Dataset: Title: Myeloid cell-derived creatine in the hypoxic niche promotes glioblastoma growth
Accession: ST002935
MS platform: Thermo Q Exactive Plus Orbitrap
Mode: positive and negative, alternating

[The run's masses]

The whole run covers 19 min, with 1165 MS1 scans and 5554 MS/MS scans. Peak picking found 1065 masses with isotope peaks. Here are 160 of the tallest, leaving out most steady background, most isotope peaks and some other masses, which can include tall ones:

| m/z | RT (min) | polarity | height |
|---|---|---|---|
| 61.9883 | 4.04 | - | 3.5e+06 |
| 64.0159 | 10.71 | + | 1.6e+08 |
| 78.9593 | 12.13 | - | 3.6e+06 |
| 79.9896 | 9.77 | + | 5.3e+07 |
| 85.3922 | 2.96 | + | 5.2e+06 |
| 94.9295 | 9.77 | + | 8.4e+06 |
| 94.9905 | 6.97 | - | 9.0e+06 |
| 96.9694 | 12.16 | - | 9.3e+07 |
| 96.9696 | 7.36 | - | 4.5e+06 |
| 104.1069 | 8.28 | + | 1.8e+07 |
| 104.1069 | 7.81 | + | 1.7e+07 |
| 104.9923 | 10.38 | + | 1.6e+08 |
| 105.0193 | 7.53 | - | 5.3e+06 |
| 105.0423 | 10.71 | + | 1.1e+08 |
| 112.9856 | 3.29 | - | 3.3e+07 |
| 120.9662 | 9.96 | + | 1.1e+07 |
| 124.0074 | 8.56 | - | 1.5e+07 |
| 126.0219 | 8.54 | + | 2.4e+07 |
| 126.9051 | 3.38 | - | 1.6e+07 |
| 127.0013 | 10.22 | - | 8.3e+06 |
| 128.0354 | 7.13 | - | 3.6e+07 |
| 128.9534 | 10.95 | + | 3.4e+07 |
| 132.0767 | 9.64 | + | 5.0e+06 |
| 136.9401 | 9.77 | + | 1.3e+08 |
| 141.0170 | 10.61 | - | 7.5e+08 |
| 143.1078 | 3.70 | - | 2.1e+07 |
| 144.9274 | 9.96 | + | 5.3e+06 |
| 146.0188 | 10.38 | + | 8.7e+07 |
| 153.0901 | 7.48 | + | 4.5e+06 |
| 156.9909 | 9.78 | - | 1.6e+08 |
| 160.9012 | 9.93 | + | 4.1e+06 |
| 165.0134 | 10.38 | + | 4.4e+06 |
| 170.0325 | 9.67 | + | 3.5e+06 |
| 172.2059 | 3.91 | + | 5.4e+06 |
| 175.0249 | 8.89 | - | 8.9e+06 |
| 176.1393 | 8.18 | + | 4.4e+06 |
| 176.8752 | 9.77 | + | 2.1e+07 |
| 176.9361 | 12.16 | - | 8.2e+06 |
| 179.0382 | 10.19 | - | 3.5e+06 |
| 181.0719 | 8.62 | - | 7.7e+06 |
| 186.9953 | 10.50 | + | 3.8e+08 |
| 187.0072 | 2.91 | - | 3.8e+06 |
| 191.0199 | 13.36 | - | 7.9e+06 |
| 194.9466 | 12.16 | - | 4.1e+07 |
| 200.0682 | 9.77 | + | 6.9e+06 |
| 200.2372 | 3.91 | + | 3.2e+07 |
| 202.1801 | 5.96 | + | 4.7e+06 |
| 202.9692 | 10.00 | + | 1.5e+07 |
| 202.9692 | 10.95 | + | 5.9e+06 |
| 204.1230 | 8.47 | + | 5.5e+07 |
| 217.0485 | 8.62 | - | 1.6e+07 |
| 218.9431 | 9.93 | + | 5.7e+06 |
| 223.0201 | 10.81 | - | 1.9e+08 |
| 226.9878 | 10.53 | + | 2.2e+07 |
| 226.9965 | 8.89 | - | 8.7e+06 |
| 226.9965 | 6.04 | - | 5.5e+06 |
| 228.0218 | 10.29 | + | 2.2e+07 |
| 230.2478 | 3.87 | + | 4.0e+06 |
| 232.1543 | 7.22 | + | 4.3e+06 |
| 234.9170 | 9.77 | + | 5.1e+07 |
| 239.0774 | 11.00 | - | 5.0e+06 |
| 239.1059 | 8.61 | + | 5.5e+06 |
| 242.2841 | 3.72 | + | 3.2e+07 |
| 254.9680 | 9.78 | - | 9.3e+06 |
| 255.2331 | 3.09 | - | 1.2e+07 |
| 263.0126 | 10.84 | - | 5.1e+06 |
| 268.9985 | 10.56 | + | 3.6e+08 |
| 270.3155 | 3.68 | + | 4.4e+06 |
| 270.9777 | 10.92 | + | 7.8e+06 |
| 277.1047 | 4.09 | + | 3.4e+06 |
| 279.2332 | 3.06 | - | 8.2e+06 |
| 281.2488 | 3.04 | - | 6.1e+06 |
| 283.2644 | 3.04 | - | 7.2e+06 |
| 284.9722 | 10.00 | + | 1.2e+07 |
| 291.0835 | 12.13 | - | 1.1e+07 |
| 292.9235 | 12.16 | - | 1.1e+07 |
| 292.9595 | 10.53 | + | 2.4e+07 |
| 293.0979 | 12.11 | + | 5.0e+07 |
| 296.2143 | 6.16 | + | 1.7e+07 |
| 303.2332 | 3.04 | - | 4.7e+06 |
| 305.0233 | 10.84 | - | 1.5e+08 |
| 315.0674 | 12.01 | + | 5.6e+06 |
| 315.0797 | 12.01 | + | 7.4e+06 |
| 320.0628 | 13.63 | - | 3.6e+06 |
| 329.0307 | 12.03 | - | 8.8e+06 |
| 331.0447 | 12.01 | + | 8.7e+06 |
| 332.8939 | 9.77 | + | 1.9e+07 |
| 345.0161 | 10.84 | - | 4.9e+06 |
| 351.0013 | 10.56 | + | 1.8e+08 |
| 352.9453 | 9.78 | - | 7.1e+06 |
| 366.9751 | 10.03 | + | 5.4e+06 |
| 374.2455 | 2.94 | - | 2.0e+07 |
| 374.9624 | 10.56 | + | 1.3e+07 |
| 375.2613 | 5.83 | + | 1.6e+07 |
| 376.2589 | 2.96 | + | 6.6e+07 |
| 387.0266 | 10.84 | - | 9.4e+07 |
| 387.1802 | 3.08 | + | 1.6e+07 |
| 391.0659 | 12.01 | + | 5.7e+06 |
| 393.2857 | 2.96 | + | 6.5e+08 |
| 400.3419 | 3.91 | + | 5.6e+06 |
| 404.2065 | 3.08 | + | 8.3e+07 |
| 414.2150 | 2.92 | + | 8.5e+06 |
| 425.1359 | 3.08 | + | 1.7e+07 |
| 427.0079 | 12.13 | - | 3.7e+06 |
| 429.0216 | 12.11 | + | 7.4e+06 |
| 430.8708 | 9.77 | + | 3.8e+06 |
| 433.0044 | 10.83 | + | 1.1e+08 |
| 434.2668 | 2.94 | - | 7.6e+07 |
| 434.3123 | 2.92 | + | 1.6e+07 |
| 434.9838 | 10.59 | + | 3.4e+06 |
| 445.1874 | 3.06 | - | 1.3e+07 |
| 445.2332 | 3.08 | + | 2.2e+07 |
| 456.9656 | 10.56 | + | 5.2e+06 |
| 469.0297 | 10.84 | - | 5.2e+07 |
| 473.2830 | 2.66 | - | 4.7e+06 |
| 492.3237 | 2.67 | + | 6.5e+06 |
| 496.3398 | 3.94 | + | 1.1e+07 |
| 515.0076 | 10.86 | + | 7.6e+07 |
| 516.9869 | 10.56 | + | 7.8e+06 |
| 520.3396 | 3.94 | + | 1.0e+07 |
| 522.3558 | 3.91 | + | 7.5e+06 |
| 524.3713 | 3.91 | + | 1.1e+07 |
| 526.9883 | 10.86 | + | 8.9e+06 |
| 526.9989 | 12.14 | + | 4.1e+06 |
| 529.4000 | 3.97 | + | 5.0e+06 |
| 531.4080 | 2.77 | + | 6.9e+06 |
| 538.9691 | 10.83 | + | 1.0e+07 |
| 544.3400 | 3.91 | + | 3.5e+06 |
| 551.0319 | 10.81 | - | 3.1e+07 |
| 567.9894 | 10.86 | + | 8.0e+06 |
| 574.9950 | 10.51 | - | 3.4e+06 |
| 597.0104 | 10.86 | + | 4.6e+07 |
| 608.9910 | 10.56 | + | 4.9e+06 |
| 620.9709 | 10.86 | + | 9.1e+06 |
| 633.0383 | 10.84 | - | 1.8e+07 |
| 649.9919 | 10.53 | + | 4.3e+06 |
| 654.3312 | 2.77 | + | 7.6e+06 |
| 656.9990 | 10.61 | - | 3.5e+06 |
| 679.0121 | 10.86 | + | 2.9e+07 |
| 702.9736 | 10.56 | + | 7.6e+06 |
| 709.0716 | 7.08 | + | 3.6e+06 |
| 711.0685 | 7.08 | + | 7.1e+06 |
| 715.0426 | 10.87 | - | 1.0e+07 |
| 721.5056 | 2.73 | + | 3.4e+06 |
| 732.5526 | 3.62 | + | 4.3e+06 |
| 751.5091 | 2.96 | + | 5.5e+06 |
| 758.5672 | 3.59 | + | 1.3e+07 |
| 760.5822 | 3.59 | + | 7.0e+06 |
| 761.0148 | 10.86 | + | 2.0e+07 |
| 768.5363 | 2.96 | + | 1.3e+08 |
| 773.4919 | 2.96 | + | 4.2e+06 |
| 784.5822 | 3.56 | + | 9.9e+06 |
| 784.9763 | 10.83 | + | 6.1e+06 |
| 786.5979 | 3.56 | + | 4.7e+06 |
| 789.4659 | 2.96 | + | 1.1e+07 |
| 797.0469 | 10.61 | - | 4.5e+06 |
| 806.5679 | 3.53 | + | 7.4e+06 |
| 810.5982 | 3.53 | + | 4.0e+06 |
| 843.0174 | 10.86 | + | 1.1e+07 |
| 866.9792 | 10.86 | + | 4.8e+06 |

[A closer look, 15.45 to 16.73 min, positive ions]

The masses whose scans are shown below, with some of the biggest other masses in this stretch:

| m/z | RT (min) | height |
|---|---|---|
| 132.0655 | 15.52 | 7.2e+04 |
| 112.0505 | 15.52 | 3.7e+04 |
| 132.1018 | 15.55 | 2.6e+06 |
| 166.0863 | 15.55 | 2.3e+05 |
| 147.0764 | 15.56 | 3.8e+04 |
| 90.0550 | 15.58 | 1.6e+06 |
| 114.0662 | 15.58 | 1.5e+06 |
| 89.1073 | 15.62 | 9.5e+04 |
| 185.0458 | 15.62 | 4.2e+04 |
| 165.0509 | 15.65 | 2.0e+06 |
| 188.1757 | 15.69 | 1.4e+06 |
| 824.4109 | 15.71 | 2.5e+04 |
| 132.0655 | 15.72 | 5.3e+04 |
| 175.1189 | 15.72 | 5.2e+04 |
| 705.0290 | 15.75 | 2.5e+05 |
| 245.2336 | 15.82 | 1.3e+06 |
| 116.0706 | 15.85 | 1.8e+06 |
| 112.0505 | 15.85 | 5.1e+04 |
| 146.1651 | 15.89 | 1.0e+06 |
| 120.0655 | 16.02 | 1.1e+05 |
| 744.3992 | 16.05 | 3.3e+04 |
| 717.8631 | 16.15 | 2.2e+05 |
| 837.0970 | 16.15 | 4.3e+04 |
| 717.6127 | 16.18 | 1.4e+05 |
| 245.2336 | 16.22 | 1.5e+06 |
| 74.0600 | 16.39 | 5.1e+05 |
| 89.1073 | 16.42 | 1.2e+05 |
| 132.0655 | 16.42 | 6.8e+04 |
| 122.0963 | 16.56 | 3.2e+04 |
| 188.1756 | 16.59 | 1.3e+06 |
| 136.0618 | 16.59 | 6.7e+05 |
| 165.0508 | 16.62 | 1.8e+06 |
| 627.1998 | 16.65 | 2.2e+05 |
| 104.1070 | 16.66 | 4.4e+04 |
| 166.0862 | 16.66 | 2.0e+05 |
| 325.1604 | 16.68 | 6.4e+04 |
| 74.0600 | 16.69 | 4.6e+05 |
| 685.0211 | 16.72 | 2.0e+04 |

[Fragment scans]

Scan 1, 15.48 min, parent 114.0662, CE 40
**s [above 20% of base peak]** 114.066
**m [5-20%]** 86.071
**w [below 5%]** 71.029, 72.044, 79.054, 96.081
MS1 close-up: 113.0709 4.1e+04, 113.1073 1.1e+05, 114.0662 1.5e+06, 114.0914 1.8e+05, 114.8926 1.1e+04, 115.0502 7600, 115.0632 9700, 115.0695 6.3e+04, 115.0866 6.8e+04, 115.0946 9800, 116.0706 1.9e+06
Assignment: C4H8N3O+; most likely C4H7N3O as [M+H]+. No structure assigned. Estimated probability 0.89.
Candidates for C4H7N3O [M+H]+, with the chance of each: 12% Creatinine, Cn1cc(O)nc1N; 88% not listed
Peaks: 72.044: C3H6NO+ (CH2N2 lost); 86.071: C3H8N3+ (CO lost); 114.066: C4H8N3O+ precursor

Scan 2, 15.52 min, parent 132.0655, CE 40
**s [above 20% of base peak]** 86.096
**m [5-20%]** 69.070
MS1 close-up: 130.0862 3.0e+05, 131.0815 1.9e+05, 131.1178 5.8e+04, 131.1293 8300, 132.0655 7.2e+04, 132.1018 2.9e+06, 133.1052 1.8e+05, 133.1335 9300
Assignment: Ion formula probably C5H10NO3+. This spectrum alone may not be enough to confirm it. Much of the strong signal is not assigned to this ion. The spectrum may be mixed.

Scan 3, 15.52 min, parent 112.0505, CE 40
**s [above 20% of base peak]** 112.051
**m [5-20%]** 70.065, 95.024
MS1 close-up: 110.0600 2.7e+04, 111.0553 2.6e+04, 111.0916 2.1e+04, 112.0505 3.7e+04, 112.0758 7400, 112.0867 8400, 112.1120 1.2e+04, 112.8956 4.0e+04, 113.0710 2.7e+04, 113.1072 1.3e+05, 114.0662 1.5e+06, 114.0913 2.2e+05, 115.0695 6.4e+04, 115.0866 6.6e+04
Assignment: C4H6N3O+; most likely C4H5N3O as [M+H]+. No structure assigned.

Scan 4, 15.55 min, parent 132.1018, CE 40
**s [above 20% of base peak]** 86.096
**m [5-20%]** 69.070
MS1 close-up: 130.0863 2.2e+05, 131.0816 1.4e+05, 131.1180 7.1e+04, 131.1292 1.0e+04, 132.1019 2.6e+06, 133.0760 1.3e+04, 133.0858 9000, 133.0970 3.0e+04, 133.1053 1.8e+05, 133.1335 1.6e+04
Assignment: Tentatively Isoleucine, CCC(C)C(N)C(=O)O or a related isomer (C6H13NO2, [M+H]+). Estimated probability 0.53.
Peaks: 69.070: C5H9+ (CH5NO2 lost); 86.096: C5H12N+ (CH2O2 lost)

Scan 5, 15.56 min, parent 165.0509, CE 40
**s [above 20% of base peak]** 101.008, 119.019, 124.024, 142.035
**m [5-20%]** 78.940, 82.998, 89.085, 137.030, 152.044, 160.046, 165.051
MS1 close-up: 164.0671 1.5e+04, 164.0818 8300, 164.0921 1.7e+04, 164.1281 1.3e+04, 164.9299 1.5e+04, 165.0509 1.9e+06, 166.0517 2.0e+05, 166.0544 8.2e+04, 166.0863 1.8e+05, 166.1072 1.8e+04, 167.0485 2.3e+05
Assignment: Reads as magnesium adduct ion (MgC6H9N2O2+). Estimated probability 0.94.

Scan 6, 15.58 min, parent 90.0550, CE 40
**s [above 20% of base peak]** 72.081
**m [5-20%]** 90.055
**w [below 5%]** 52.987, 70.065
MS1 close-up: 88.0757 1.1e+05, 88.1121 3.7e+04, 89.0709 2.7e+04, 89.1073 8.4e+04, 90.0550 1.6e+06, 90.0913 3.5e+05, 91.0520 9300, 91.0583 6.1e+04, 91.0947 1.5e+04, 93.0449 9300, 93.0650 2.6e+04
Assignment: Composition C3H8NO2+; not identified further. Much of the strong signal is not assigned to this ion.

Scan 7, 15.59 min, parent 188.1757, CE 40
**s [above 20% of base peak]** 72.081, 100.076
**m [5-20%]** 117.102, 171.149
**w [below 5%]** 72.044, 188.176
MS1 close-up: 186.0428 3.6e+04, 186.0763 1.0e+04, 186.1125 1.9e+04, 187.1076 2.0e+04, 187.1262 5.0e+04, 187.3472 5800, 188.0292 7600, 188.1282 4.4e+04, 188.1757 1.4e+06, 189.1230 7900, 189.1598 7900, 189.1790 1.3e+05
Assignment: Likely N8-Acetylspermidine, CC(=O)NCCCCNCCCN or a close isomer (C9H21N3O, [M+H]+). Estimated probability 0.71.
Peaks: 72.081: C4H10N+ (C5H12N2O lost); 100.076: C5H10NO+ (C4H12N2 lost); 117.102: C5H13N2O+ (C4H9N lost); 171.149: C9H19N2O+ (NH3 lost); 188.176: C9H22N3O+ precursor

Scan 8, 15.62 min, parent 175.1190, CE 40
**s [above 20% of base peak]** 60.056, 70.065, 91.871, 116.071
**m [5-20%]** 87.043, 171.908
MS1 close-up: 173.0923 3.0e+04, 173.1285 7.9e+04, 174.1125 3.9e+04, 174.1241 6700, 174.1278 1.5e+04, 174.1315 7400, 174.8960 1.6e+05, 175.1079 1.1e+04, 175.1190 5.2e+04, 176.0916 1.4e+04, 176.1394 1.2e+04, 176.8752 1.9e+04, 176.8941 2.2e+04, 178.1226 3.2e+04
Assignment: Tentatively Arginine, NC(N)=NCCCC(N)C(=O)O (C6H14N4O2, [M+H]+). Estimated probability 0.66. The spectrum may be mixed.
Candidates for C6H14N4O2 [M+H]+, with the chance of each: 66% Arginine, NC(N)=NCCCC(N)C(=O)O; 34% not listed
Peaks: 70.065: C4H8N+ (C2H7N3O2 lost); 116.071: C5H10NO2+ (CH5N3 lost)

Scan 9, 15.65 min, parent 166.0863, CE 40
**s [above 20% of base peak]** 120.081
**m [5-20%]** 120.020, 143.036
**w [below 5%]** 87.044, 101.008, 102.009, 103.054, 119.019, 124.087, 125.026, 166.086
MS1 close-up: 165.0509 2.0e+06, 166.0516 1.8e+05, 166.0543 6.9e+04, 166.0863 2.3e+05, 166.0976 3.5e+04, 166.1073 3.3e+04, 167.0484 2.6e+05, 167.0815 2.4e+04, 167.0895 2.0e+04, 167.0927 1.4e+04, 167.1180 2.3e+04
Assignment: Likely Phenylalanine, NC(Cc1ccccc1)C(=O)O or a close isomer (C9H11NO2, [M+H]+). Estimated probability 0.71. The spectrum may be mixed.
Candidates for C9H11NO2 [M+H]+, with the chance of each: 45% Phenylalanine, NC(Cc1ccccc1)C(=O)O; 55% not listed
Peaks: 103.054: C8H7+ (CH5NO2 lost); 120.081: C8H10N+ (CH2O2 lost); 166.086: C9H12NO2+ precursor

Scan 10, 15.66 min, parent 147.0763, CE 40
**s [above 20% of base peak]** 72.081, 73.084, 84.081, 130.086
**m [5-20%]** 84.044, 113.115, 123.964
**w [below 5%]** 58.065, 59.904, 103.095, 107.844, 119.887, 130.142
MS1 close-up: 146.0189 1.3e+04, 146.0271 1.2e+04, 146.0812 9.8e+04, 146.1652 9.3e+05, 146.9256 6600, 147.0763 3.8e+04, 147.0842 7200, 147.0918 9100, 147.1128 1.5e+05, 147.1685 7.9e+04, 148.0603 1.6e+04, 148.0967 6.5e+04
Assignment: Composition C5H11N2O3+; not identified further. A better scan would help confirm this. The spectrum may be mixed.

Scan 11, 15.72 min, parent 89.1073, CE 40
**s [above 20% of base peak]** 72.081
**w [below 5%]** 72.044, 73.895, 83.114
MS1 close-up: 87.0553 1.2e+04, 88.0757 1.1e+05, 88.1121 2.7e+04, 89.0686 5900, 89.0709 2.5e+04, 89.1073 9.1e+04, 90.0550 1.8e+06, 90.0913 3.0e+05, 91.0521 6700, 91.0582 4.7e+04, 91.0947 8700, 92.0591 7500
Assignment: C4H13N2+; most likely C4H12N2 as [M+H]+. No structure assigned. Estimated probability 0.75. Class: Organonitrogen compounds.
Candidates for C4H12N2 [M+H]+, with the chance of each: 8% Putrescine, NCCCCN; 5% N'-methylpropane-1,3-diamine, CNCCCN; 4% 1,1-Dimethylethylenediamine, CN(C)CCN; 4% N-Ethylethylenediamine, CCNCCN; 79% not listed
Peaks: 72.081: C4H10N+ (NH3 lost)

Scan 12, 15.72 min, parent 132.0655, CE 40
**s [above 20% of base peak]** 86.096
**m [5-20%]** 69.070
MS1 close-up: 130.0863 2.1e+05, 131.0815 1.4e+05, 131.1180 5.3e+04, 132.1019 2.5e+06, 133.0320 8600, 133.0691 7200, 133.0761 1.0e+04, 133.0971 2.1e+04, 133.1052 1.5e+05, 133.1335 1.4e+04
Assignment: Ion formula probably C5H10NO3+. This spectrum alone may not be enough to confirm it. Much of the strong signal is not assigned to this ion. The spectrum may be mixed.

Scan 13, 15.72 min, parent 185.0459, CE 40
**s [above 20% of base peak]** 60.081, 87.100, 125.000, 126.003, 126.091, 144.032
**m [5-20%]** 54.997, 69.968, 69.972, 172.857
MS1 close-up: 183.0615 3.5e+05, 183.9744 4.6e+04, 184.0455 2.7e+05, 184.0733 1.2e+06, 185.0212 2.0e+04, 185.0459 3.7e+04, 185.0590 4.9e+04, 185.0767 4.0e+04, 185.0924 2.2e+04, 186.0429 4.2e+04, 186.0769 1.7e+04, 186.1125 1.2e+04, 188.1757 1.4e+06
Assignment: Formula: undetermined. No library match. The spectrum may be mixed.

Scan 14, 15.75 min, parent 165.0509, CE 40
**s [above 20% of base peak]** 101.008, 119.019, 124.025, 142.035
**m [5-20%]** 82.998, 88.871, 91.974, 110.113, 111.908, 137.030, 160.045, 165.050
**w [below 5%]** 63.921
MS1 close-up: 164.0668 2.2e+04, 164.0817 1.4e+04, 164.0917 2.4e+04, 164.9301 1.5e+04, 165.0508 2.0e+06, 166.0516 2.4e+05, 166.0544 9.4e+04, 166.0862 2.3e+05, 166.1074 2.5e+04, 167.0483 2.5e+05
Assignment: Reads as magnesium adduct ion (MgC6H9N2O2+). Estimated probability 0.94.

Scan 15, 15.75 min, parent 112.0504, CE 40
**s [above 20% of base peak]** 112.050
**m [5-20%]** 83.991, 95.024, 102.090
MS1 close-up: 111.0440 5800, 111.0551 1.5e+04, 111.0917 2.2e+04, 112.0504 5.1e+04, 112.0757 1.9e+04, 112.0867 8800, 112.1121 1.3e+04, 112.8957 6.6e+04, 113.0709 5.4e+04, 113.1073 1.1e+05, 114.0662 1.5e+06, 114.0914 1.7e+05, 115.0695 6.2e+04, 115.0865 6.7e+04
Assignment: C4H6N3O+; most likely C4H5N3O as [M+H]+. No structure assigned.

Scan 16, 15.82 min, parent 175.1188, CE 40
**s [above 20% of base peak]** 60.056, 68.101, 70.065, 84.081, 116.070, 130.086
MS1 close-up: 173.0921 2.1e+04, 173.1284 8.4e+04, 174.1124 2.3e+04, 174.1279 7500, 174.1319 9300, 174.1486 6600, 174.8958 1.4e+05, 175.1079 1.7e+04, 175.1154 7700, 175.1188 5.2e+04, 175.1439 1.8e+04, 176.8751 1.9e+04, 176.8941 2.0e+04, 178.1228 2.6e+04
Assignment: Tentatively Arginine, NC(N)=NCCCC(N)C(=O)O (C6H14N4O2, [M+H]+). A better scan would help confirm this. Estimated probability 0.65. The spectrum may be mixed.
Candidates for C6H14N4O2 [M+H]+, with the chance of each: 65% Arginine, NC(N)=NCCCC(N)C(=O)O; 35% not listed
Peaks: 70.065: C4H8N+ (C2H7N3O2 lost); 84.081: C5H10N+ (CH5N3O2 lost); 116.070: C5H10NO2+ (CH5N3 lost)

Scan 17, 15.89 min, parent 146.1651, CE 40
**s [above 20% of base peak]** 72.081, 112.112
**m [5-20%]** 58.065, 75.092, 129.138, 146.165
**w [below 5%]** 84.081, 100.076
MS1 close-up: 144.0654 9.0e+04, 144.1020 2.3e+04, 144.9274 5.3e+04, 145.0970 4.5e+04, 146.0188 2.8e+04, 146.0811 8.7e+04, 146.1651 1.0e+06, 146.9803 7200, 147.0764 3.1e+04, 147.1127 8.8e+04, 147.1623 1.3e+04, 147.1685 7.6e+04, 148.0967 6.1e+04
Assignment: Neutral formula C7H19N3 ([M+H]+); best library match spermidine, SMILES NCCCCNCCCN. No standard was run, so an isomer is possible.
Peaks: 58.065: C3H8N+ (C4H12N2 lost); 72.081: C4H10N+ (*CCCCN); 75.092: C3H11N2+ (C4H9N lost); 129.138: C7H17N2+ (NH3 lost); 146.165: C7H20N3+ precursor

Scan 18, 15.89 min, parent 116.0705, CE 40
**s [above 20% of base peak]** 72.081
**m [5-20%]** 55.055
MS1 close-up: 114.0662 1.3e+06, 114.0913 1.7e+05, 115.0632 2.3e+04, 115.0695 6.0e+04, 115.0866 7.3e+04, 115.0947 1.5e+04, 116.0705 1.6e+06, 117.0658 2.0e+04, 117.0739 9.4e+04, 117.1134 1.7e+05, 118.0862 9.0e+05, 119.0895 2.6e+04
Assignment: Composition C5H10NO2+; not identified further. Estimated probability 1.00.
Peaks: 55.055: C4H7+ (CH3NO2 lost); 72.081: C4H10N+ (CO2 lost)

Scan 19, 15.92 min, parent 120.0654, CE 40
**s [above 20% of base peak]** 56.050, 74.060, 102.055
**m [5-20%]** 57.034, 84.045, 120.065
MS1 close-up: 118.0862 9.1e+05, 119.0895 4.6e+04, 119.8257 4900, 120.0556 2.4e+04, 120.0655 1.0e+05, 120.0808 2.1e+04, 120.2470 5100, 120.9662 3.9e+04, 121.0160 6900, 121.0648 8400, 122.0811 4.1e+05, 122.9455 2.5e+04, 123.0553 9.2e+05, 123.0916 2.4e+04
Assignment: C4H10NO3+; most likely C4H9NO3 as [M+H]+. No structure assigned. Estimated probability 1.00.
Candidates for C4H9NO3 [M+H]+, with the chance of each: 16% threonine, CC(O)C(N)C(=O)O; 84% not listed
Peaks: 56.050: C3H6N+ (CH2O2 + H2O lost); 57.034: C3H5O+ (CH5NO2 lost); 74.060: C3H8NO+ (CH2O2 lost); 84.045: C4H6NO+ (2 H2O lost); 102.055: C4H8NO2+ (H2O lost); 120.065: C4H10NO3+ precursor

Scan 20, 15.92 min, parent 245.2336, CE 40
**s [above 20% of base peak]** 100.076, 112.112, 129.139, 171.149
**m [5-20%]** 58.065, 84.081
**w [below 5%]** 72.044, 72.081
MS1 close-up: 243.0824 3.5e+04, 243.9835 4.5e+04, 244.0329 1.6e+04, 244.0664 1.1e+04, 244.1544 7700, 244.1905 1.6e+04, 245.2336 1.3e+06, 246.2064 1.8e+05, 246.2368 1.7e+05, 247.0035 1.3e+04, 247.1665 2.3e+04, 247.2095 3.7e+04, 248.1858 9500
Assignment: C12H28N4O, seen as [M+H]+. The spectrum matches N1-acetylspermine, C(CCNCCCN)CNCCCNC(C)=O (MSI level 2). Isomers are not excluded.
Peaks: 58.065: C3H8N+ (C9H21N3O lost); 72.044: C3H6NO+ (C9H23N3 lost); 84.081: C5H10N+ (C7H19N3O lost); 100.076: C5H10NO+ (*CCCNC(C)=O); 112.112: C7H14N+ (C5H15N3O lost); 129.139: C7H17N2+ (*CCCCNCCCN); 171.149: C9H19N2O+ (*CCCCNCCCNC(C)=O)

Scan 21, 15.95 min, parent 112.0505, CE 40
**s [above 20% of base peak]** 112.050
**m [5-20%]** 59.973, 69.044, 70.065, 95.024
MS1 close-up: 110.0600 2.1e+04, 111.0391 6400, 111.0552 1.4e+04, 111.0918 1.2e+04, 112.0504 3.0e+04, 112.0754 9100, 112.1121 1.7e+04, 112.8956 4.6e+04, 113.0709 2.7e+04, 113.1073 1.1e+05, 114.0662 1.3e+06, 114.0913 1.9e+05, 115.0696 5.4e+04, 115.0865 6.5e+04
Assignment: C4H6N3O+; most likely C4H5N3O as [M+H]+. No structure assigned. Estimated probability 0.96.
Candidates for C4H5N3O [M+H]+, with the chance of each: 39% Cytosine, N=c1ccnc(O)[nH]1; 5% Imexon, NC1=NC(=O)N2CC12; 56% not listed
Peaks: 69.044: C3H5N2+ (HNCO lost); 95.024: C4H3N2O+ (NH3 lost); 112.050: C4H6N3O+ precursor

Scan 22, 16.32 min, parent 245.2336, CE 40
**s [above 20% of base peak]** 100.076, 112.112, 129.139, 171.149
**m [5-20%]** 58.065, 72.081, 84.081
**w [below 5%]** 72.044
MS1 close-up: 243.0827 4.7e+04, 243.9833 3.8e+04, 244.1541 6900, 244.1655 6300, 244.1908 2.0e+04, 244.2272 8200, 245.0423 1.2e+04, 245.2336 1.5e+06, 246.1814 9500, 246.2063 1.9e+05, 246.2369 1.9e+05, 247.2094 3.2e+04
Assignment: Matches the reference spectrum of N1-acetylspermine. Formula C12H28N4O, ion [M+H]+, structure CC(=O)NCCCNCCCCNCCCN. A positional isomer or stereoisomer could give the same spectrum.
Peaks: 58.065: C3H8N+ (C9H21N3O lost); 72.044: C3H6NO+ (C9H23N3 lost); 84.081: C5H10N+ (C7H19N3O lost); 100.076: C5H10NO+ (*CCCNC(C)=O); 112.112: C7H14N+ (C5H15N3O lost); 129.139: C7H17N2+ (*CCCCNCCCN); 171.149: C9H19N2O+ (*CCCCNCCCNC(C)=O)

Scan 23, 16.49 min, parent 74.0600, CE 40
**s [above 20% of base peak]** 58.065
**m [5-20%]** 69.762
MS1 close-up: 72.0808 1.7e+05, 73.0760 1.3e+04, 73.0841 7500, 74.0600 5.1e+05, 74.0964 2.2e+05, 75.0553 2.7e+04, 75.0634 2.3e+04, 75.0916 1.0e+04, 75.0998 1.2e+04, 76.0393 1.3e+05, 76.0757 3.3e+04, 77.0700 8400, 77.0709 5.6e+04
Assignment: Composition C3H8NO+; not identified further. A better scan would help confirm this.

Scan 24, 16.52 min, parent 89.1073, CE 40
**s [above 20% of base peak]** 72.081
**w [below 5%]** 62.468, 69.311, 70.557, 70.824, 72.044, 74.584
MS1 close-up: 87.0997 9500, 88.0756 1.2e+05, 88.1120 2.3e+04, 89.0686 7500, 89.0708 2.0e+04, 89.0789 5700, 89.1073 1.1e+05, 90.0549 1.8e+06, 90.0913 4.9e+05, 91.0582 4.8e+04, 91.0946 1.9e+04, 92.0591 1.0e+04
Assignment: Tentatively Putrescine, NCCCCN or a related isomer (C4H12N2, [M+H]+). Estimated probability 0.62. Class: Organonitrogen compounds.
Candidates for C4H12N2 [M+H]+, with the chance of each: 46% Putrescine, NCCCCN; 54% not listed
Peaks: 72.081: C4H10N+ (NH3 lost)

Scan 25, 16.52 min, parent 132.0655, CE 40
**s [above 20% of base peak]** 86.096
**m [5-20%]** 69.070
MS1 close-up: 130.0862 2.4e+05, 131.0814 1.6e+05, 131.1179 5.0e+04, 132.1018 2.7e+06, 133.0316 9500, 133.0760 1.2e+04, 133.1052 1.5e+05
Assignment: Ion formula probably C5H10NO3+. This spectrum alone may not be enough to confirm it. Much of the strong signal is not assigned to this ion. The spectrum may be mixed.

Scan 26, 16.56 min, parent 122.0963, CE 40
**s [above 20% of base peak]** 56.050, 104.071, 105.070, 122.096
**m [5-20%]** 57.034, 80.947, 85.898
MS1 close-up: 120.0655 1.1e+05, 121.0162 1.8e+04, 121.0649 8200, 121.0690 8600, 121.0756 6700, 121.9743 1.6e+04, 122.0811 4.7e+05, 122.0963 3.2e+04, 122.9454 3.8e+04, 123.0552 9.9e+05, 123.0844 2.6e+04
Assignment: Composition C8H12N+; not identified further. The spectrum may be mixed.

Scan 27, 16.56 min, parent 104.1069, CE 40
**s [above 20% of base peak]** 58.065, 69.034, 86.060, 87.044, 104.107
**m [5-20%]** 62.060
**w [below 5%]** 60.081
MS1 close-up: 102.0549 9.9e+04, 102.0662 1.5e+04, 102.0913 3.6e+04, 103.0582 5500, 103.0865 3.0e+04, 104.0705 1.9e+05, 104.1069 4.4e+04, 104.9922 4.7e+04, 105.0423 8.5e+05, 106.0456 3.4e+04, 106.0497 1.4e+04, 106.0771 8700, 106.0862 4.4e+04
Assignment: Likely Choline, C[N+](C)(C)CCO or a close isomer (C5H14NO, [M]+). The spectrum may be mixed.

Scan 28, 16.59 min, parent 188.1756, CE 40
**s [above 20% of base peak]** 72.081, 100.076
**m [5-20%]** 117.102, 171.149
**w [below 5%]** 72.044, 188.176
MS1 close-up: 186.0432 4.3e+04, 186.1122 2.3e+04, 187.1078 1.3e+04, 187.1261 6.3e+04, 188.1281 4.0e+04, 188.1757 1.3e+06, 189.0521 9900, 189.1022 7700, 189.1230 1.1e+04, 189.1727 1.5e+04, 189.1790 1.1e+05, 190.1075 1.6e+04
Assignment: Likely N8-Acetylspermidine, CC(=O)NCCCCNCCCN or a close isomer (C9H21N3O, [M+H]+). Estimated probability 0.71. Class: Carboximidic acids and derivatives.
Peaks: 72.081: C4H10N+ (C5H12N2O lost); 100.076: C5H10NO+ (C4H12N2 lost); 117.102: C5H13N2O+ (C4H9N lost); 171.149: C9H19N2O+ (NH3 lost); 188.176: C9H22N3O+ precursor

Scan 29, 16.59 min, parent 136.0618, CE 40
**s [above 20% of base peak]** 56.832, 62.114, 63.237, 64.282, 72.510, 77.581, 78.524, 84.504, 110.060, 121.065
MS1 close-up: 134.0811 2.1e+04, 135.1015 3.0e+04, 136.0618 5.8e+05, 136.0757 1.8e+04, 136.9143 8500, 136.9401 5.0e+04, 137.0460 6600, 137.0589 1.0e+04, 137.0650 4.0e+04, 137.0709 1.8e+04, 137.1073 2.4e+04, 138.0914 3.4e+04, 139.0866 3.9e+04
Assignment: Composition C5H6N5+; not identified further. A better scan would help confirm this. Much of the strong signal is not assigned to this ion.

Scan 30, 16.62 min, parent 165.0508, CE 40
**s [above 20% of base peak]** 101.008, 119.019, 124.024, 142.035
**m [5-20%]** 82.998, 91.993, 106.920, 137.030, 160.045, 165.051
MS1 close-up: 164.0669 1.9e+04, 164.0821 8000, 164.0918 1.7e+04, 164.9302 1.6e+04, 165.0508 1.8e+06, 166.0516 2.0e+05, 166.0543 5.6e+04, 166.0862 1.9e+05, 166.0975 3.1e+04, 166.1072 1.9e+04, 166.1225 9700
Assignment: Reads as magnesium adduct ion (MgC6H9N2O2+). Estimated probability 0.94.

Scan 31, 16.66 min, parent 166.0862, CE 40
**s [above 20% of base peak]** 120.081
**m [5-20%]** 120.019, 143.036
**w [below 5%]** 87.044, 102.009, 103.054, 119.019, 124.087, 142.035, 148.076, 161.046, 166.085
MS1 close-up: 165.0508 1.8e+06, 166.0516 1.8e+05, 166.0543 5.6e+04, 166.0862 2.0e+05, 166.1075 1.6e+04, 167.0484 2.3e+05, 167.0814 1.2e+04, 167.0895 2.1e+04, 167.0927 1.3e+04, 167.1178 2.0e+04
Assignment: Likely Phenylalanine, NC(Cc1ccccc1)C(=O)O or a close isomer (C9H11NO2, [M+H]+). Estimated probability 0.71. The spectrum may be mixed.
Candidates for C9H11NO2 [M+H]+, with the chance of each: 45% Phenylalanine, NC(Cc1ccccc1)C(=O)O; 55% not listed
Peaks: 120.081: C8H10N+ (CH2O2 lost); 166.085: C9H12NO2+ precursor

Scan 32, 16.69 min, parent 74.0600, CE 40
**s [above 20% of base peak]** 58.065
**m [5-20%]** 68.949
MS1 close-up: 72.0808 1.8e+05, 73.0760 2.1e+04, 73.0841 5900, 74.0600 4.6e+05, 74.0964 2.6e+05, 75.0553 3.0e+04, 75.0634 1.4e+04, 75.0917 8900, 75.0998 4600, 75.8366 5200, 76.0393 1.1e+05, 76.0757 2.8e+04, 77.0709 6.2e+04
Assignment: Composition C3H8NO+; not identified further. A better scan would help confirm this.

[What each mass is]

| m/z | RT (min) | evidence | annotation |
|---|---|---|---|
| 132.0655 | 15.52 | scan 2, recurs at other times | tentatively C5H10NO3+ (the spectrum may be mixed) (perhaps background, or a peak's tail) |
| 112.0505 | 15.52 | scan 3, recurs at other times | probably C4H5N3O [M+H]+ (perhaps background, or a peak's tail) |
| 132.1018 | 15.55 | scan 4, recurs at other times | tentatively Isoleucine or an isomer, C6H13NO2 [M+H]+ (perhaps background, or a peak's tail) |
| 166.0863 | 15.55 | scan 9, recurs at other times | likely Phenylalanine or an isomer, C9H11NO2 [M+H]+ (the spectrum may be mixed) (perhaps background, or a peak's tail) |
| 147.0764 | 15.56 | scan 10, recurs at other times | probably C5H11N2O3+ (the spectrum may be mixed) (perhaps background, or a peak's tail) |
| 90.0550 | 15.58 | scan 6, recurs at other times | probably C3H8NO2+ (the spectrum may be mixed) (perhaps background, or a peak's tail) |
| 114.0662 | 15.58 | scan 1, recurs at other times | probably C4H7N3O [M+H]+ (perhaps background, or a peak's tail) |
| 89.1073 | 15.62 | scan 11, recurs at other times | probably C4H12N2 [M+H]+ (perhaps background, or a peak's tail) |
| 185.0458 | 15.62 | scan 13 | unlabelled |
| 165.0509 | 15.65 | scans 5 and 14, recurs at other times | probably a magnesium adduct ion (perhaps background, or a peak's tail) |
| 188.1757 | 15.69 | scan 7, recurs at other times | likely N8-Acetylspermidine or an isomer, C9H21N3O [M+H]+ (perhaps background, or a peak's tail) |
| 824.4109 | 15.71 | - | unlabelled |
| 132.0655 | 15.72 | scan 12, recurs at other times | tentatively C5H10NO3+ (the spectrum may be mixed) (perhaps background, or a peak's tail) |
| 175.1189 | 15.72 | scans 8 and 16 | tentatively Arginine, C6H14N4O2 [M+H]+ (the spectrum may be mixed) |
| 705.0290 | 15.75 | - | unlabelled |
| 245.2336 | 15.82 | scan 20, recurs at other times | putatively N1-acetylspermine, C12H28N4O [M+H]+ (perhaps background, or a peak's tail) |
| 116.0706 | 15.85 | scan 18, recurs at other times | C5H10NO2+ (perhaps background, or a peak's tail) |
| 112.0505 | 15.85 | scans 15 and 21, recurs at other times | probably C4H5N3O [M+H]+ (perhaps background, or a peak's tail) |
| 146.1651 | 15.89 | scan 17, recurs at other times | putatively spermidine, C7H19N3 [M+H]+ (perhaps background, or a peak's tail) |
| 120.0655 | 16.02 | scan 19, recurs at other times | probably C4H9NO3 [M+H]+ (perhaps background, or a peak's tail) |
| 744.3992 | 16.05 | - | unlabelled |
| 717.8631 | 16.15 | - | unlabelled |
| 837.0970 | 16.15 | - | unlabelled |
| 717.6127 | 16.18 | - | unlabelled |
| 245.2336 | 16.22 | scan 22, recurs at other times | putatively N1-acetylspermine, C12H28N4O [M+H]+ (perhaps background, or a peak's tail) |
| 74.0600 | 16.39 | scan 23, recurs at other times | probably C3H8NO+ (perhaps background, or a peak's tail) |
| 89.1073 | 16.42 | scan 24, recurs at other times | tentatively Putrescine or an isomer, C4H12N2 [M+H]+ (perhaps background, or a peak's tail) |
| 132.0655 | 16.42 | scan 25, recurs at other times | tentatively C5H10NO3+ (the spectrum may be mixed) (perhaps background, or a peak's tail) |
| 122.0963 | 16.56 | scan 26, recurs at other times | probably C8H12N+ (the spectrum may be mixed) (perhaps background, or a peak's tail) |
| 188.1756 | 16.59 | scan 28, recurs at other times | likely N8-Acetylspermidine or an isomer, C9H21N3O [M+H]+ (perhaps background, or a peak's tail) |
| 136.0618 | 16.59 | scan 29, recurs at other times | probably C5H6N5+ (the spectrum may be mixed) (perhaps background, or a peak's tail) |
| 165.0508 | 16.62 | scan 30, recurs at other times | probably a magnesium adduct ion (perhaps background, or a peak's tail) |
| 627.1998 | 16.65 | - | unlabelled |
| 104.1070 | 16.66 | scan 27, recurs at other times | likely Choline or an isomer, C5H14NO [M]+ (the spectrum may be mixed) (perhaps background, or a peak's tail) |
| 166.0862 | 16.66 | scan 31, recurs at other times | likely Phenylalanine or an isomer, C9H11NO2 [M+H]+ (the spectrum may be mixed) (perhaps background, or a peak's tail) |
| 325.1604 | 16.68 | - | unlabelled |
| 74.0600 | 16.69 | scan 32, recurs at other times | probably C3H8NO+ (perhaps background, or a peak's tail) |
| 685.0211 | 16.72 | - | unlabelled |